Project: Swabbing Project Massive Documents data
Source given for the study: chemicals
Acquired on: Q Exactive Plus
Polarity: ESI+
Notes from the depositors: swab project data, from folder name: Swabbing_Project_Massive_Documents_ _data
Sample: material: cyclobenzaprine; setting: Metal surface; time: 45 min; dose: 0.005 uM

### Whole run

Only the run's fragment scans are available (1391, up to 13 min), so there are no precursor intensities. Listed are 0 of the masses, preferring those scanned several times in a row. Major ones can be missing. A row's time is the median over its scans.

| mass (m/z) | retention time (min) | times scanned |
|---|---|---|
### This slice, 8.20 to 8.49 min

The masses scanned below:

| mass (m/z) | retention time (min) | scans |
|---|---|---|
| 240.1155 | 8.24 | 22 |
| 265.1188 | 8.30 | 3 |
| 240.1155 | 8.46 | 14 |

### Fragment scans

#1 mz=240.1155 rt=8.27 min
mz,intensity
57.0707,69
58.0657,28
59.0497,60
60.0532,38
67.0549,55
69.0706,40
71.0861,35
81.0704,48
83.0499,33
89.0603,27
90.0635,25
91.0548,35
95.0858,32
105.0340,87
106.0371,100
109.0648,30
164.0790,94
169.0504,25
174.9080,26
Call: Tentative composition C13H19ClNO+. A better scan would help confirm this. Estimated probability 0.72.
Peaks:
  57.0707 C4H9+
  58.0657 C3H8N+
  59.0497 C3H7O+
  67.0549 C5H7+
  69.0706 C5H9+
  71.0861 C5H11+
  81.0704 C6H9+
  83.0499 C5H7O+
  91.0548 C7H7+
  95.0858 C7H11+
  105.0340 C7H5O+
  109.0648 C7H9O+

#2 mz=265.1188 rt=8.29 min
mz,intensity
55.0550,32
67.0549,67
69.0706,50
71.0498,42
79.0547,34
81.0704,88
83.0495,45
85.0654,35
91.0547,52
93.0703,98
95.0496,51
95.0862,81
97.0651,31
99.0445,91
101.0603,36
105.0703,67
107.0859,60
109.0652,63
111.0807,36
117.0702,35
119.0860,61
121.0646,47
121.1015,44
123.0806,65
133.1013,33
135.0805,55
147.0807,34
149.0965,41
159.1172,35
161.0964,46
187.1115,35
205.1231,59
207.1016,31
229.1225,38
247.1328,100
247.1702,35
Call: Ion formula C13H17N2O4+; adduct and structure open. Estimated probability 0.98. Likely class: Carboxylic acids and derivatives. A better scan would help confirm this.
Peaks:
  55.0550 C4H7+
  67.0549 C5H7+
  69.0706 C5H9+
  71.0498 C4H7O+
  79.0547 C6H7+
  81.0704 C6H9+
  83.0495 C5H7O+
  85.0654 C5H9O+
  91.0547 C7H7+
  93.0703 C7H9+
  95.0496 C6H7O+
  95.0862 C7H11+
  97.0651 C6H9O+
  99.0445 C5H7O2+
  101.0603 C5H9O2+
  105.0703 C8H9+
  107.0859 C8H11+
  109.0652 C7H9O+
  111.0807 C7H11O+
  117.0702 C9H9+
  119.0860 C9H11+
  121.0646 C8H9O+
  121.1015 C9H13+
  123.0806 C8H11O+
  133.1013 C10H13+
  147.0807 C10H11O+
  149.0965 C10H13O+
  159.1172 C12H15+
  161.0964 C11H13O+
  207.1016 C12H15O3+ (CH2N2O lost)

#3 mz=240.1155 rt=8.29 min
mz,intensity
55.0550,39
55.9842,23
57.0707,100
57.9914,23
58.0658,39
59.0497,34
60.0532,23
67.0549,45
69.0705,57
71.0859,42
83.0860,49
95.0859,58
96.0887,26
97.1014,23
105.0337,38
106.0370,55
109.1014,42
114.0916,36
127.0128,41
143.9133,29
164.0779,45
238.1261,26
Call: Tentative composition C13H19ClNO+. A better scan would help confirm this. Estimated probability 0.72.
Peaks:
  55.0550 C4H7+
  57.0707 C4H9+
  58.0658 C3H8N+
  59.0497 C3H7O+
  67.0549 C5H7+
  69.0705 C5H9+
  71.0859 C5H11+
  83.0860 C6H11+
  95.0859 C7H11+
  97.1014 C7H13+
  105.0337 C7H5O+
  109.1014 C8H13+
  114.0916 C6H12NO+

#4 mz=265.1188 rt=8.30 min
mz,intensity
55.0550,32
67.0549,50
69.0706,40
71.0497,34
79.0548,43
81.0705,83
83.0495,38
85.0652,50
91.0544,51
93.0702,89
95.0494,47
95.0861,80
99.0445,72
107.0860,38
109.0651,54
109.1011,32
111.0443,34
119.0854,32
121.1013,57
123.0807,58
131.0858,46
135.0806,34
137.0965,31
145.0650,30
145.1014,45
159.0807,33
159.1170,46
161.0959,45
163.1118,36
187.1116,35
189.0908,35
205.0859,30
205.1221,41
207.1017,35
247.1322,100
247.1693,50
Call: Ion formula C13H17N2O4+; adduct and structure open. Estimated probability 0.98. Likely class: Carboxylic acids and derivatives. A better scan would help confirm this.
Peaks:
  55.0550 C4H7+
  67.0549 C5H7+
  69.0706 C5H9+
  71.0497 C4H7O+
  79.0548 C6H7+
  81.0705 C6H9+
  83.0495 C5H7O+
  85.0652 C5H9O+
  91.0544 C7H7+
  93.0702 C7H9+
  95.0494 C6H7O+
  95.0861 C7H11+
  99.0445 C5H7O2+
  107.0860 C8H11+
  109.0651 C7H9O+
  109.1011 C8H13+
  111.0443 C6H7O2+
  119.0854 C9H11+
  121.1013 C9H13+
  123.0807 C8H11O+
  131.0858 C10H11+
  137.0965 C9H13O+
  145.0650 C10H9O+
  145.1014 C11H13+
  159.0807 C11H11O+
  159.1170 C12H15+
  161.0959 C11H13O+
  163.1118 C11H15O+
  189.0908 C12H13O2+ (CH4N2O2 lost)
  205.0859 C12H13O3+ (CH4N2O lost)
  207.1017 C12H15O3+ (CH2N2O lost)

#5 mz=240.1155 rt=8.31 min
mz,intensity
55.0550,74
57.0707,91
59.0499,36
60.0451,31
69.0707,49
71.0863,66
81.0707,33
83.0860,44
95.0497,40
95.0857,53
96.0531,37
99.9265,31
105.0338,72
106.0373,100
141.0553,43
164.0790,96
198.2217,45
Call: Tentative composition C13H19ClNO+. A better scan would help confirm this. Estimated probability 0.72.
Peaks:
  55.0550 C4H7+
  57.0707 C4H9+
  59.0499 C3H7O+
  60.0451 C2H6NO+
  69.0707 C5H9+
  71.0863 C5H11+
  81.0707 C6H9+
  83.0860 C6H11+
  95.0497 C6H7O+
  95.0857 C7H11+
  105.0338 C7H5O+

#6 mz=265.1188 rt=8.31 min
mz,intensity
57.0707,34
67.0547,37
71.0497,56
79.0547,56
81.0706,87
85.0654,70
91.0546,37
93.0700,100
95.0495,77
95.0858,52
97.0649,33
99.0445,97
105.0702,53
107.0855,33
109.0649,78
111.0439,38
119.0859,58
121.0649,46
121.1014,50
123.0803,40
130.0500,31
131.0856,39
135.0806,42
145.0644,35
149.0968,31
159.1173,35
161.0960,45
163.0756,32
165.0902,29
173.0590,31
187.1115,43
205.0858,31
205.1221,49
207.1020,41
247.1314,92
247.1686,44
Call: [M+H]+ of C13H16N2O4, probably Phenylacetylglutamine, NC(=O)CCC(NC(=O)Cc1ccccc1)C(=O)O. Estimated probability 0.75. Likely class: Carboxylic acids and derivatives. A better scan would help confirm this.
Peaks:
  57.0707 C4H9+
  67.0547 C5H7+
  71.0497 C4H7O+
  79.0547 C6H7+ from *c1ccccc1
  81.0706 C6H9+
  85.0654 C5H9O+
  91.0546 C7H7+ benzyl/tropylium
  93.0700 C7H9+ from *Cc1ccccc1
  95.0495 C6H7O+
  95.0858 C7H11+
  97.0649 C6H9O+
  99.0445 C5H7O2+
  105.0702 C8H9+
  107.0855 C8H11+
  109.0649 C7H9O+
  111.0439 C6H7O2+
  119.0859 C9H11+
  121.0649 C8H9O+ from *C(=O)Cc1ccccc1
  121.1014 C9H13+
  123.0803 C8H11O+
  130.0500 C5H8NO3+ from *C(CCC(N)=O)C(=O)O
  131.0856 C10H11+
  145.0644 C10H9O+
  149.0968 C10H13O+
  159.1173 C12H15+
  161.0960 C11H13O+
  163.0756 C10H11O2+
  165.0902 C10H13O2+
  173.0590 C11H9O2+ (C2H8N2O2 lost)
  205.0858 C12H13O3+ (CH4N2O lost)
  207.1020 C12H15O3+ (CH2N2O lost)
Candidates for C13H16N2O4 [M+H]+, with the chance of each:
  Phenylacetylglutamine, NC(=O)CCC(NC(=O)Cc1ccccc1)C(=O)O, p=0.75
  other, p=0.25

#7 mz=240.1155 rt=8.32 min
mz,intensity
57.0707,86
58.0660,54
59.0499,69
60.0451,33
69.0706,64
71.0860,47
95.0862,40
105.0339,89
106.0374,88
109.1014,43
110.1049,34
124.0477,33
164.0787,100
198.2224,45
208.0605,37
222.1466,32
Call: Tentative composition C13H19ClNO+. A better scan would help confirm this. Estimated probability 0.72.
Peaks:
  57.0707 C4H9+
  58.0660 C3H8N+
  59.0499 C3H7O+
  60.0451 C2H6NO+
  69.0706 C5H9+
  71.0860 C5H11+
  95.0862 C7H11+
  105.0339 C7H5O+
  109.1014 C8H13+

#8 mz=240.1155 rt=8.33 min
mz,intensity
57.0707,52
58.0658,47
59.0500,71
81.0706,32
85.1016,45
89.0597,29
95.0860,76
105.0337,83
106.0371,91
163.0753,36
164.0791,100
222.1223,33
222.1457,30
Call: Tentative composition C13H19ClNO+. A better scan would help confirm this. Estimated probability 0.72.
Peaks:
  57.0707 C4H9+
  58.0658 C3H8N+
  59.0500 C3H7O+
  81.0706 C6H9+
  85.1016 C6H13+
  95.0860 C7H11+
  105.0337 C7H5O+

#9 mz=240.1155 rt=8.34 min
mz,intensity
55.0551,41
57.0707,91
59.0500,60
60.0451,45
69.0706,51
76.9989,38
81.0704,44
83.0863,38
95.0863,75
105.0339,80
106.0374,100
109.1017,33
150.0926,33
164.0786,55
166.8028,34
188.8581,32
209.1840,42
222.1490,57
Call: Tentative composition C13H19ClNO+. A better scan would help confirm this. Estimated probability 0.72.
Peaks:
  55.0551 C4H7+
  57.0707 C4H9+
  59.0500 C3H7O+
  60.0451 C2H6NO+
  69.0706 C5H9+
  81.0704 C6H9+
  83.0863 C6H11+
  95.0863 C7H11+
  105.0339 C7H5O+
  109.1017 C8H13+
  150.0926 C9H12NO+ (C4H7Cl lost)

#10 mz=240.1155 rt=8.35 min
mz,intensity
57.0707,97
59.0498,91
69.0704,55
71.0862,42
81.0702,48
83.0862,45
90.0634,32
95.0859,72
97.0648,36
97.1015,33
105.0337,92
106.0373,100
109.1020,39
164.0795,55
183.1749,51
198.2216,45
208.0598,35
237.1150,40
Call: Tentative composition C13H19ClNO+. A better scan would help confirm this. Estimated probability 0.72.
Peaks:
  57.0707 C4H9+
  59.0498 C3H7O+
  69.0704 C5H9+
  71.0862 C5H11+
  81.0702 C6H9+
  83.0862 C6H11+
  95.0859 C7H11+
  97.0648 C6H9O+
  97.1015 C7H13+
  105.0337 C7H5O+
  109.1020 C8H13+

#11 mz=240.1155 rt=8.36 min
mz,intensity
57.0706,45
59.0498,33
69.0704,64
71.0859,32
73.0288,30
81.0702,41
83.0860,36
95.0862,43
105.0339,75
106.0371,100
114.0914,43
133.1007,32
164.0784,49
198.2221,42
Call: C13H19ClNO+; most likely C13H18ClNO as [M+H]+. No structure assigned. Estimated probability 0.73.
Peaks:
  57.0706 C4H9+
  59.0498 C3H7O+
  69.0704 C5H9+
  71.0859 C5H11+
  81.0702 C6H9+
  83.0860 C6H11+
  95.0862 C7H11+
  105.0339 C7H5O+
  114.0914 C6H12NO+
  133.1007 C10H13+
Candidates for C13H18ClNO [M+H]+, with the chance of each:
  N-(6-chlorohexyl)benzamide, O=C(NCCCCCCCl)c1ccccc1, p=0.10
  other, p=0.90

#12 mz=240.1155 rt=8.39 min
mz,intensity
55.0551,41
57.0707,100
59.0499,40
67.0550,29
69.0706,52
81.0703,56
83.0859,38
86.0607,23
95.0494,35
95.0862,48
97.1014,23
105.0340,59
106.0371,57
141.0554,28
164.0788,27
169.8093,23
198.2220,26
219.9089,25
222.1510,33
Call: Tentative composition C13H19ClNO+. A better scan would help confirm this. Estimated probability 0.72.
Peaks:
  55.0551 C4H7+
  57.0707 C4H9+
  59.0499 C3H7O+
  67.0550 C5H7+
  69.0706 C5H9+
  81.0703 C6H9+
  83.0859 C6H11+
  86.0607 C4H8NO+
  95.0494 C6H7O+
  95.0862 C7H11+
  97.1014 C7H13+
  105.0340 C7H5O+

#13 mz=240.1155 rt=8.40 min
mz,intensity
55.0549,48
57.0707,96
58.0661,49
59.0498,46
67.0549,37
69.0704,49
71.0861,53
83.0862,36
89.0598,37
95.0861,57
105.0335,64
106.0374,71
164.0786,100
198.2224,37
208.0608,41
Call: Tentative composition C13H19ClNO+. A better scan would help confirm this. Estimated probability 0.72.
Peaks:
  55.0549 C4H7+
  57.0707 C4H9+
  58.0661 C3H8N+
  59.0498 C3H7O+
  67.0549 C5H7+
  69.0704 C5H9+
  71.0861 C5H11+
  83.0862 C6H11+
  95.0861 C7H11+
  105.0335 C7H5O+

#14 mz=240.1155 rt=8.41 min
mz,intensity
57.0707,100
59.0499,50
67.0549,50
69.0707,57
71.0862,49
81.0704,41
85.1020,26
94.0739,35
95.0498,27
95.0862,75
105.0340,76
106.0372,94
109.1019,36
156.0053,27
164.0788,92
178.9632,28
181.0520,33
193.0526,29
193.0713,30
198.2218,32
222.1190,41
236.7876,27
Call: Tentative composition C13H19ClNO+. A better scan would help confirm this. Estimated probability 0.72.
Peaks:
  57.0707 C4H9+
  59.0499 C3H7O+
  67.0549 C5H7+
  69.0707 C5H9+
  71.0862 C5H11+
  81.0704 C6H9+
  85.1020 C6H13+
  95.0498 C6H7O+
  95.0862 C7H11+
  105.0340 C7H5O+
  109.1019 C8H13+

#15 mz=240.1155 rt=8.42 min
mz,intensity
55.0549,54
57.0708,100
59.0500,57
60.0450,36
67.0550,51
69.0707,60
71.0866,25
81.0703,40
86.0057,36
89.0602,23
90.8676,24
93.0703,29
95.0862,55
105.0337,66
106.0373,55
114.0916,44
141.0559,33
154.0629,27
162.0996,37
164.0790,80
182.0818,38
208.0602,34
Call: Tentative composition C13H19ClNO+. A better scan would help confirm this. Estimated probability 0.72.
Peaks:
  55.0549 C4H7+
  57.0708 C4H9+
  59.0500 C3H7O+
  60.0450 C2H6NO+
  67.0550 C5H7+
  69.0707 C5H9+
  71.0866 C5H11+
  81.0703 C6H9+
  93.0703 C7H9+
  95.0862 C7H11+
  105.0337 C7H5O+
  114.0916 C6H12NO+

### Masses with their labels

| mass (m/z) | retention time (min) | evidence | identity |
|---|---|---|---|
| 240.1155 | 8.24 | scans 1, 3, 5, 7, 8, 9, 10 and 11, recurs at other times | probably C13H18ClNO [M+H]+ (perhaps background, or a peak's tail) |
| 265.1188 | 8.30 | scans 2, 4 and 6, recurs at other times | likely Phenylacetylglutamine, C13H16N2O4 [M+H]+ (perhaps background, or a peak's tail) |
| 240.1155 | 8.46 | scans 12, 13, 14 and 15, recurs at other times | tentatively C13H19ClNO+ (perhaps background, or a peak's tail) |